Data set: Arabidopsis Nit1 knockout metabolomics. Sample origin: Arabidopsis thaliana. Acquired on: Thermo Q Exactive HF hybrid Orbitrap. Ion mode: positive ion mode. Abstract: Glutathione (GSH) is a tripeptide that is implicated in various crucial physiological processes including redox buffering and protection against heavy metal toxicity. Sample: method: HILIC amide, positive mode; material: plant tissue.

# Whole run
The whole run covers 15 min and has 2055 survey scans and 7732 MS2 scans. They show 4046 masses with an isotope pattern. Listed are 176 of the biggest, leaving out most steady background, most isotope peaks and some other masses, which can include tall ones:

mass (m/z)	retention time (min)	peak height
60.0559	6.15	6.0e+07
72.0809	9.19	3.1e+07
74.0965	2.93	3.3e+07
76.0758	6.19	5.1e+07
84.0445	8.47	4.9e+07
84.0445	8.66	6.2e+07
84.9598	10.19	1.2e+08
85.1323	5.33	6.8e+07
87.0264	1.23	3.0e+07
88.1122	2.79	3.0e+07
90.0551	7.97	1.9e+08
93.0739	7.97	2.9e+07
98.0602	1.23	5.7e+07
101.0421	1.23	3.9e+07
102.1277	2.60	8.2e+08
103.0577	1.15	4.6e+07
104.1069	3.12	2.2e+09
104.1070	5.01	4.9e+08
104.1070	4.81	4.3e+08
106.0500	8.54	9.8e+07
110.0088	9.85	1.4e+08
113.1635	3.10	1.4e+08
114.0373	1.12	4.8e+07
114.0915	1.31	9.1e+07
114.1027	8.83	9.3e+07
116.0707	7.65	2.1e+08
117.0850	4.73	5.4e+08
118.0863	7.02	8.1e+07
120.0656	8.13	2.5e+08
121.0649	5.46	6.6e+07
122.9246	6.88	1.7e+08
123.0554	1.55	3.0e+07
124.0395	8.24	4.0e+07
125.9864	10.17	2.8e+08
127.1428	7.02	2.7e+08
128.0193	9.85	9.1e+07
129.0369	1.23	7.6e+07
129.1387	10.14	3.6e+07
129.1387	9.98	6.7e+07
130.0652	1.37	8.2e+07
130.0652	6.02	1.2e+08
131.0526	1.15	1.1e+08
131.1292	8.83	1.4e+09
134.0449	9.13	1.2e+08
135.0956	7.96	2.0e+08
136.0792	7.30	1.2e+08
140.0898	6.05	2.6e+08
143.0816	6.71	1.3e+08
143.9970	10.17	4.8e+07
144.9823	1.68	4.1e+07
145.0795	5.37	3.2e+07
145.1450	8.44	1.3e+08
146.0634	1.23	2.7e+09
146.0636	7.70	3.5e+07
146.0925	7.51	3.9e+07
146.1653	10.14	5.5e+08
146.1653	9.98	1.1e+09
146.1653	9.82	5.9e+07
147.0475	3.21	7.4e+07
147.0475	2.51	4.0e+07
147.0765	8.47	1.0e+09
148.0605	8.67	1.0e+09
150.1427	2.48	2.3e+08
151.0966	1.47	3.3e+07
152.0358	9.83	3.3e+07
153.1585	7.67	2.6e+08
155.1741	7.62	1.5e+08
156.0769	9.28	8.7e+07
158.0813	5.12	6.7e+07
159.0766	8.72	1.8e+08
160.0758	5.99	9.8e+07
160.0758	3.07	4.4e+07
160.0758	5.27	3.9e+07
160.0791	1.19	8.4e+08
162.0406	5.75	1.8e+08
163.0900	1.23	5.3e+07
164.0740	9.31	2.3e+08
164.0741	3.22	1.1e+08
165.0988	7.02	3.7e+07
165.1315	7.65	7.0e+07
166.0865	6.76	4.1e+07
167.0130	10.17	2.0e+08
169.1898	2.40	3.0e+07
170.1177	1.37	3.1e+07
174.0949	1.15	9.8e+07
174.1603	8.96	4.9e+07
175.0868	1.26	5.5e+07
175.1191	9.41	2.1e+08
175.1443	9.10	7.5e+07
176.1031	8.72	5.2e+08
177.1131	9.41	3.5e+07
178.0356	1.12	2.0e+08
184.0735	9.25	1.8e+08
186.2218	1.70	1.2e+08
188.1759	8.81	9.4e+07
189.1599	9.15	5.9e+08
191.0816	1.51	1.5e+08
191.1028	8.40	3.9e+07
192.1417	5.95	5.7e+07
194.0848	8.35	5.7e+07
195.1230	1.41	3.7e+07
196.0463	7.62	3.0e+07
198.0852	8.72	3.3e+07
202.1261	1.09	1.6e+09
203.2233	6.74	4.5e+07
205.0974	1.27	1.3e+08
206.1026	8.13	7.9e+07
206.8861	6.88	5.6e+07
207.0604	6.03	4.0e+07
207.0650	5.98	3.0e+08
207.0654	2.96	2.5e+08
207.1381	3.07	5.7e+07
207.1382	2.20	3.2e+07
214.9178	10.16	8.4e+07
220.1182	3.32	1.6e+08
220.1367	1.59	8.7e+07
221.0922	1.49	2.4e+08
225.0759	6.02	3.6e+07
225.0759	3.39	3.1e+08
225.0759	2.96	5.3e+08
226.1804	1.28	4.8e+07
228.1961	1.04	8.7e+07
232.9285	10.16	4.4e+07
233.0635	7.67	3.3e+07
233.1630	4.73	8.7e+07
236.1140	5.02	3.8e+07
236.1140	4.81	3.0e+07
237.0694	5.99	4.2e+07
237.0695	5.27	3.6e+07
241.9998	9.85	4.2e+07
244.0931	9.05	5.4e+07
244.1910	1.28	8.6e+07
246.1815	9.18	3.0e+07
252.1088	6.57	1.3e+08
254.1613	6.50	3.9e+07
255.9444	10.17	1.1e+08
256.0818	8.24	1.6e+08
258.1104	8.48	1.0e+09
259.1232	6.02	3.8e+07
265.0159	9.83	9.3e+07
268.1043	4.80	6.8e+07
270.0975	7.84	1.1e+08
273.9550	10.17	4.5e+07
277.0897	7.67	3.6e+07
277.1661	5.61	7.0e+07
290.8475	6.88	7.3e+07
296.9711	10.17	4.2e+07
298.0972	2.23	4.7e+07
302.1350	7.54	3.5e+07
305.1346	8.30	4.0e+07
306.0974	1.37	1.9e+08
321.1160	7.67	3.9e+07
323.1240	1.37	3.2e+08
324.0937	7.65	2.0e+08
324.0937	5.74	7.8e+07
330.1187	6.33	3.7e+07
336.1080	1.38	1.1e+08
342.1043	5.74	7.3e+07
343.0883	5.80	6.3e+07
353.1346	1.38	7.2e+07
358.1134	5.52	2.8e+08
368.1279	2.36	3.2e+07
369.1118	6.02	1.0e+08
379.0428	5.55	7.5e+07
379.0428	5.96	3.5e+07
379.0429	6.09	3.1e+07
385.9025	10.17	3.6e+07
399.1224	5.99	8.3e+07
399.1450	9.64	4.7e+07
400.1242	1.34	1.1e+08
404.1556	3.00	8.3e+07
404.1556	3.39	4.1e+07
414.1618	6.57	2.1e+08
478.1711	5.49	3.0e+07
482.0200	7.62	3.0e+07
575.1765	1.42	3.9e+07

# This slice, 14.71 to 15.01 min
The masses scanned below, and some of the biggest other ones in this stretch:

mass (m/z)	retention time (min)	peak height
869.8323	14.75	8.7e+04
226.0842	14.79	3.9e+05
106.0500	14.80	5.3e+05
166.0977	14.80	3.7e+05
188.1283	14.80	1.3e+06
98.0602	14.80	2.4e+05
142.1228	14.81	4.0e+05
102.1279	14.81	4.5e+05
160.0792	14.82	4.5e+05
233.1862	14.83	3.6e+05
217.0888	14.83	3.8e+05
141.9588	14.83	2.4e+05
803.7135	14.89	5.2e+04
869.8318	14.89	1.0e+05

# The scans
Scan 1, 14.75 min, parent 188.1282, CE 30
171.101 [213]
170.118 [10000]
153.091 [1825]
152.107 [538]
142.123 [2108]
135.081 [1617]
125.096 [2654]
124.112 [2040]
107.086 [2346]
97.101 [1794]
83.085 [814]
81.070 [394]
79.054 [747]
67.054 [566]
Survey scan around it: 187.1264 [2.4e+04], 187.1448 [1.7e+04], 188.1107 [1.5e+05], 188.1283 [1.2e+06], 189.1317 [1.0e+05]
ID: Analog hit: Azelaic acid | O=C(O)CCCCCCCC(=O)O | [M+H]+ | delta -0.9840 | +HN -O. (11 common, 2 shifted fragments) Likely C9H17NO3, observed as [M+H]+. The formula is firmer than the structure.
Peak formulas, by exact mass: 171.101 C9H15O3+ loss of NH3; 170.118 C9H16NO2+ loss of H2O; 153.091 C9H13O2+ loss of H2O + NH3; 152.107 C9H14NO+ loss of 2 H2O; 142.123 C8H16NO+ loss of CH2O2; 135.081 C9H11O+ loss of 2 H2O + NH3; 125.096 C8H13O+ loss of CH5NO2; 124.112 C8H14N+ loss of CH2O2 + H2O; 107.086 C8H11+; 97.101 C7H13+ loss of C2H5NO3; 83.085 C6H11+; 81.070 C6H9+; 79.054 C6H7+; 67.054 C5H7+

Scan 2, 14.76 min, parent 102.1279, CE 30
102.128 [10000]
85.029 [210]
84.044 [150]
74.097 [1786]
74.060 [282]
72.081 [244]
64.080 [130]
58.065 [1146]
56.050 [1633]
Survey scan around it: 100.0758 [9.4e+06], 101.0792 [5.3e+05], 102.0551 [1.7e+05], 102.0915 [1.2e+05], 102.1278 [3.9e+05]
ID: Ion C6H16N+, likely [M+H]+ of C6H15N; structure open. Class: Organonitrogen compounds.
Possible structures for C6H15N [M+H]+ (probability): Triethylamine, CCN(CC)CC, p=0.44; something else, p=0.56
Peak formulas, by exact mass: 102.128 precursor; 74.097 C4H12N+ loss of C2H4; 72.081 C4H10N+ loss of C2H6; 58.065 C3H8N+ loss of C3H8

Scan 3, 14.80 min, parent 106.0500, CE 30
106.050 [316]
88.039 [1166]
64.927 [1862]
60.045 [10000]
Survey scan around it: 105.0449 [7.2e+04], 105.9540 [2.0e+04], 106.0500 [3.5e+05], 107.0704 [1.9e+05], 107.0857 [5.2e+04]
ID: Tentatively SERINE, NC(CO)C(=O)O (C3H7NO3, [M+H]+). Class: Carboxylic acids and derivatives.
Possible structures for C3H7NO3 [M+H]+ (probability): SERINE, NC(CO)C(=O)O, p=0.62; something else, p=0.38
Peak formulas, by exact mass: 106.050 precursor; 88.039 C3H6NO2+ loss of H2O; 60.045 C2H6NO+ loss of CH2O2

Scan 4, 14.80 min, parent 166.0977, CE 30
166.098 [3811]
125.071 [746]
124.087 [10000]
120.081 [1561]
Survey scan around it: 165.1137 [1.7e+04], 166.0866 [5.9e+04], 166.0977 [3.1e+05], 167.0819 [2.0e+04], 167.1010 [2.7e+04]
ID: Ion C8H12N3O+, likely [M+H]+ of C8H11N3O; structure open.
Peak formulas, by exact mass: 166.098 precursor; 125.071 C6H9N2O+ loss of C2H3N; 124.087 C6H10N3+ loss of C2H2O

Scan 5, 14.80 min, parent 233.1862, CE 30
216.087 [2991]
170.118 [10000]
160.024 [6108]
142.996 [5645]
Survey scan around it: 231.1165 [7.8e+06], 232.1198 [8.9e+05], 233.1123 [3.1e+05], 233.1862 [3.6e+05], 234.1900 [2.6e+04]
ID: Ion formula probably C11H25N2O3+. Much of the strong signal is not assigned to this ion.

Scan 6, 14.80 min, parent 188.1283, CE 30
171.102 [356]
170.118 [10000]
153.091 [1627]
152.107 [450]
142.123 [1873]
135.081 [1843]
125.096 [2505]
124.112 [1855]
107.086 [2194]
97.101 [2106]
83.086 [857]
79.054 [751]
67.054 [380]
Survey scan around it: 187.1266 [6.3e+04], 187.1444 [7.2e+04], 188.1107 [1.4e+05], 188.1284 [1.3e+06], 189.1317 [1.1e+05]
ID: Ion C9H18NO3+, likely [M+H]+ of C9H17NO3; structure open. Class: Fatty Acyls.
Possible structures for C9H17NO3 [M+H]+ (probability): 9-amino-9-oxononanoic acid, NC(=O)CCCCCCCC(=O)O, p=0.33; 8-amino-7-oxononanoic acid, CC(N)C(=O)CCCCCC(=O)O, p=0.07; 8-amino-2-methyl-8-oxooctanoic acid, CC(CCCCCC(N)=O)C(=O)O, p=0.05; something else, p=0.55
Peak formulas, by exact mass: 170.118 C9H16NO2+ loss of H2O; 153.091 C9H13O2+ loss of H2O + NH3; 152.107 C9H14NO+ loss of 2 H2O; 142.123 C8H16NO+ loss of CH2O2; 135.081 C9H11O+ loss of 2 H2O + NH3; 125.096 C8H13O+ loss of CH5NO2; 124.112 C8H14N+ loss of CH2O2 + H2O; 107.086 C8H11+; 97.101 C7H13+ loss of C2H5NO3; 83.086 C6H11+; 79.054 C6H7+

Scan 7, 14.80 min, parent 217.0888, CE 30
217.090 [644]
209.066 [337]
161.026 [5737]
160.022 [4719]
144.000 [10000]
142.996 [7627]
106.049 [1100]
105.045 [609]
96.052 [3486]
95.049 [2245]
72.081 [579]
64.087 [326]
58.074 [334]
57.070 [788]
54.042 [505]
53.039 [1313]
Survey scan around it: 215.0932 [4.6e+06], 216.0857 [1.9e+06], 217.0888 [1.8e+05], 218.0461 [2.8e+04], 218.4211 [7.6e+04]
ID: Reads as magnesium adduct ion (MgC4H16N3O4Na+).

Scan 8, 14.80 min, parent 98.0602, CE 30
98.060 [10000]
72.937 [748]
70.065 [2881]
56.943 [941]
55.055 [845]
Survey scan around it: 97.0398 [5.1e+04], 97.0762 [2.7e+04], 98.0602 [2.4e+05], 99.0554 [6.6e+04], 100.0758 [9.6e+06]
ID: Ion formula C5H8NO+; adduct and structure open. May be an in-source fragment.
Peak formulas, by exact mass: 98.060 precursor; 70.065 C4H8N+ loss of CO; 55.055 C4H7+ loss of HNCO

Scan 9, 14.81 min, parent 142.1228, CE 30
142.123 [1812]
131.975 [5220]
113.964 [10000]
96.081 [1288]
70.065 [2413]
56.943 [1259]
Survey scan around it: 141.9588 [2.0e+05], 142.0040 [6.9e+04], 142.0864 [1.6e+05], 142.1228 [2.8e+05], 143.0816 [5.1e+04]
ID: Ion formula probably C8H16NO+. Much of the strong signal is not assigned to this ion. The spectrum may be mixed.

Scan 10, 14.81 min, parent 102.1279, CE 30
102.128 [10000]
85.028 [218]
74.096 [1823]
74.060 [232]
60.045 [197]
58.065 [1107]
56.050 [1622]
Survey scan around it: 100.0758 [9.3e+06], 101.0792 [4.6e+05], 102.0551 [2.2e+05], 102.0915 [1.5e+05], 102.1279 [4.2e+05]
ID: Ion C6H16N+, likely [M+H]+ of C6H15N; structure open. Class: Organonitrogen compounds.
Possible structures for C6H15N [M+H]+ (probability): Triethylamine, CCN(CC)CC, p=0.43; something else, p=0.57
Peak formulas, by exact mass: 102.128 precursor; 74.096 C4H12N+ loss of C2H4; 58.065 C3H8N+ loss of C3H8

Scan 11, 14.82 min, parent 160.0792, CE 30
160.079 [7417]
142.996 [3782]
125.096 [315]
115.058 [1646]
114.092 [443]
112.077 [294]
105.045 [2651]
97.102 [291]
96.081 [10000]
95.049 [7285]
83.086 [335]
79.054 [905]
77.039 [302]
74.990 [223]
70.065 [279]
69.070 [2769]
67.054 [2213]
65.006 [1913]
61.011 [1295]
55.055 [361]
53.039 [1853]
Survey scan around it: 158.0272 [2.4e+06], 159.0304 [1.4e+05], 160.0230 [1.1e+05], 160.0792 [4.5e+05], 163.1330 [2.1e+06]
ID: Tentatively 6-methylsulfinylhexanenitrile, C[S+]([O-])CCCCCC#N (C7H13NOS, [M+H]+).
Possible structures for C7H13NOS [M+H]+ (probability): 6-methylsulfinylhexanenitrile, C[S+]([O-])CCCCCC#N, p=0.52; 6-(methylthio)hexanenitrile oxide, CSCCCCCC#[N+][O-], p=0.07; something else, p=0.41
Peak formulas, by exact mass: 160.079 precursor; 115.058 C6H11S+ loss of CH3NO; 114.092 C6H12NO+ loss of CH2S; 96.081 C6H10N+ loss of CH4OS; 95.049 C6H7O+; 79.054 C6H7+; 69.070 C5H9+ loss of C2H5NOS; 67.054 C5H7+ loss of C2H7NOS; 65.006 CH5OS+ loss of C6H9N; 61.011 C2H5S+ loss of C5H9NO; 53.039 C4H5+

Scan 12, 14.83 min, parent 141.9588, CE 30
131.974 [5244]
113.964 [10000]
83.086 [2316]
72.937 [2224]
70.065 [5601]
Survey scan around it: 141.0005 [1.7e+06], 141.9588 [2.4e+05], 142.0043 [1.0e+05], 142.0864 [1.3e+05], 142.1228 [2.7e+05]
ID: Likely inorganic or metal-containing ion. The spectrum may be mixed.

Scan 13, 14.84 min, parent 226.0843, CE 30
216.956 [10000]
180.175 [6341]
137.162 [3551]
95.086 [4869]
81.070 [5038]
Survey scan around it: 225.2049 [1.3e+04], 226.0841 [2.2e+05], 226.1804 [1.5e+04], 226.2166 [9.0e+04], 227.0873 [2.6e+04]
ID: Ion formula C9H17KNO3+; adduct and structure open. Another ion of the same compound would help confirm this.

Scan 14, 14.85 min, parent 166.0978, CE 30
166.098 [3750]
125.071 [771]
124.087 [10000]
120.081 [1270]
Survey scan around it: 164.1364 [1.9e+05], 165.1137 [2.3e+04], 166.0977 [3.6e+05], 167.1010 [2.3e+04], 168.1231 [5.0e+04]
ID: Ion C8H12N3O+, likely [M+H]+ of C8H11N3O; structure open.
Peak formulas, by exact mass: 166.098 precursor; 125.071 C6H9N2O+ loss of C2H3N; 124.087 C6H10N3+ loss of C2H2O

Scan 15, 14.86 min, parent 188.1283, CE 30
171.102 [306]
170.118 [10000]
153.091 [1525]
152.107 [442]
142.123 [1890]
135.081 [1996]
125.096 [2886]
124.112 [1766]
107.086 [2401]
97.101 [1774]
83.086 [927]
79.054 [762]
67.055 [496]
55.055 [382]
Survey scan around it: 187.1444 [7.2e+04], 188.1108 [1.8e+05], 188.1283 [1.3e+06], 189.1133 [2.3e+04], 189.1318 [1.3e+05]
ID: Ion C9H18NO3+, likely [M+H]+ of C9H17NO3; structure open. Class: Fatty Acyls.
Possible structures for C9H17NO3 [M+H]+ (probability): 9-amino-9-oxononanoic acid, NC(=O)CCCCCCCC(=O)O, p=0.33; 8-amino-7-oxononanoic acid, CC(N)C(=O)CCCCCC(=O)O, p=0.07; 8-amino-2-methyl-8-oxooctanoic acid, CC(CCCCCC(N)=O)C(=O)O, p=0.05; something else, p=0.55
Peak formulas, by exact mass: 170.118 C9H16NO2+ loss of H2O; 153.091 C9H13O2+ loss of H2O + NH3; 152.107 C9H14NO+ loss of 2 H2O; 142.123 C8H16NO+ loss of CH2O2; 135.081 C9H11O+ loss of 2 H2O + NH3; 125.096 C8H13O+ loss of CH5NO2; 124.112 C8H14N+ loss of CH2O2 + H2O; 107.086 C8H11+; 97.101 C7H13+ loss of C2H5NO3; 83.086 C6H11+; 79.054 C6H7+; 67.055 C5H7+

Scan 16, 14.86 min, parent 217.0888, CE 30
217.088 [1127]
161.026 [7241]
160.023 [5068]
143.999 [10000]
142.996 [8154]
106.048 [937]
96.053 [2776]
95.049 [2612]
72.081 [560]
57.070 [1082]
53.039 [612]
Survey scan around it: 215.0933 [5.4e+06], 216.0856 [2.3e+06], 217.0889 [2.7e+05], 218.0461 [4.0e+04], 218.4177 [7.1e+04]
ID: Reads as magnesium adduct ion (MgC4H16N3O4Na+).

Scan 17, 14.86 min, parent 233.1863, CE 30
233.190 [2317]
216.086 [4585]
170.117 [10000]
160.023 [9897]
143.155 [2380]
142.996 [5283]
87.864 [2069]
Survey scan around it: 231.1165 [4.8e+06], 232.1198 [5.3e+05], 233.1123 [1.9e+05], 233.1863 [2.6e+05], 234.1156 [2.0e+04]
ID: Ion formula probably C11H25N2O3+. Much of the strong signal is not assigned to this ion.

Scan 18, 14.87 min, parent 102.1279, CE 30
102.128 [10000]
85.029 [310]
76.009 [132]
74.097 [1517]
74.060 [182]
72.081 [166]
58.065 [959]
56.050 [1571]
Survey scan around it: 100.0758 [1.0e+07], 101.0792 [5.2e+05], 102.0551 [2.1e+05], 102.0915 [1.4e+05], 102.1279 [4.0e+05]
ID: Ion C6H16N+, likely [M+H]+ of C6H15N; structure open. Class: Organonitrogen compounds.
Possible structures for C6H15N [M+H]+ (probability): Triethylamine, CCN(CC)CC, p=0.44; something else, p=0.56
Peak formulas, by exact mass: 102.128 precursor; 74.097 C4H12N+ loss of C2H4; 72.081 C4H10N+ loss of C2H6; 58.065 C3H8N+ loss of C3H8

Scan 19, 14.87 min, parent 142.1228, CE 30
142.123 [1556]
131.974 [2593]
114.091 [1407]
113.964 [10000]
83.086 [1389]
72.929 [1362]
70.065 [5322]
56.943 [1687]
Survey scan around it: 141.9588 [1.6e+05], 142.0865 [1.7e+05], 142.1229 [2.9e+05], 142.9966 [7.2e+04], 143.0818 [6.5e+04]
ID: Ion formula probably C8H16NO+. May be an in-source fragment. The spectrum may be mixed.

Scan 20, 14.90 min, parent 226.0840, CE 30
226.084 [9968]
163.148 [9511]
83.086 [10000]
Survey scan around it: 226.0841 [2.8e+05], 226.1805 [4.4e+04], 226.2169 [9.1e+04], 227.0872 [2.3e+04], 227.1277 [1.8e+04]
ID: Ion C9H17KNO3+, likely [M+K]+ of C9H17NO3; structure open. Class: Fatty Acyls. Another ion of the same compound would help confirm this.
Peak formulas, by exact mass: 226.084 precursor; 83.086 C6H11+

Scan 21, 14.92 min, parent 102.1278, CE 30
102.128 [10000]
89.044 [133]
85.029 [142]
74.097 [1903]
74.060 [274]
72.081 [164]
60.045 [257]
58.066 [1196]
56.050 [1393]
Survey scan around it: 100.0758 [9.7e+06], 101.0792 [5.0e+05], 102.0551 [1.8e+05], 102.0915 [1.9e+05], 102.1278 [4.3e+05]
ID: Ion C6H16N+, likely [M+H]+ of C6H15N; structure open. Class: Organonitrogen compounds.
Possible structures for C6H15N [M+H]+ (probability): Triethylamine, CCN(CC)CC, p=0.44; something else, p=0.56
Peak formulas, by exact mass: 102.128 precursor; 74.097 C4H12N+ loss of C2H4; 72.081 C4H10N+ loss of C2H6; 58.066 C3H8N+ loss of C3H8

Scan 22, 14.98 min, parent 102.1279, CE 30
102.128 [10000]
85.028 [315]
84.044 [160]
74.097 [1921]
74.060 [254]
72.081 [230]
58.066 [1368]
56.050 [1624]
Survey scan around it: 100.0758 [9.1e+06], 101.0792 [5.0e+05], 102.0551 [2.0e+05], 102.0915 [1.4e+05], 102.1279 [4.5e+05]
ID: Ion C6H16N+, likely [M+H]+ of C6H15N; structure open. Class: Organonitrogen compounds.
Possible structures for C6H15N [M+H]+ (probability): Triethylamine, CCN(CC)CC, p=0.44; something else, p=0.56
Peak formulas, by exact mass: 102.128 precursor; 74.097 C4H12N+ loss of C2H4; 72.081 C4H10N+ loss of C2H6; 58.066 C3H8N+ loss of C3H8

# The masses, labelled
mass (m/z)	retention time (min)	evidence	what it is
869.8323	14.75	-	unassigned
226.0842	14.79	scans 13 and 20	probably C9H17NO3 [M+K]+
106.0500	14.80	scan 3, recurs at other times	tentatively SERINE, C3H7NO3 [M+H]+ (perhaps background, or a peak's tail)
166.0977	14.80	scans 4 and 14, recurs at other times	probably C8H11N3O [M+H]+ (perhaps background, or a peak's tail)
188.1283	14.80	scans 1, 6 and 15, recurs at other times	probably C9H17NO3 [M+H]+ (perhaps background, or a peak's tail)
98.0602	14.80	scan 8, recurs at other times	C5H8NO+ (perhaps background, or a peak's tail)
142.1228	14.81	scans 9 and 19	tentatively C8H16NO+ (the spectrum may be mixed)
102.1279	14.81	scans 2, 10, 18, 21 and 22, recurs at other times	probably C6H15N [M+H]+ (perhaps background, or a peak's tail)
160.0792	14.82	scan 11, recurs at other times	tentatively 6-methylsulfinylhexanenitrile, C7H13NOS [M+H]+ (perhaps background, or a peak's tail)
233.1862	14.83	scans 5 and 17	tentatively C11H25N2O3+ (the spectrum may be mixed)
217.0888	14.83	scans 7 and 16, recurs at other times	probably a magnesium adduct ion (perhaps background, or a peak's tail)
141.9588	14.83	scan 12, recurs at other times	probably an inorganic or metal-containing ion (perhaps background, or a peak's tail)
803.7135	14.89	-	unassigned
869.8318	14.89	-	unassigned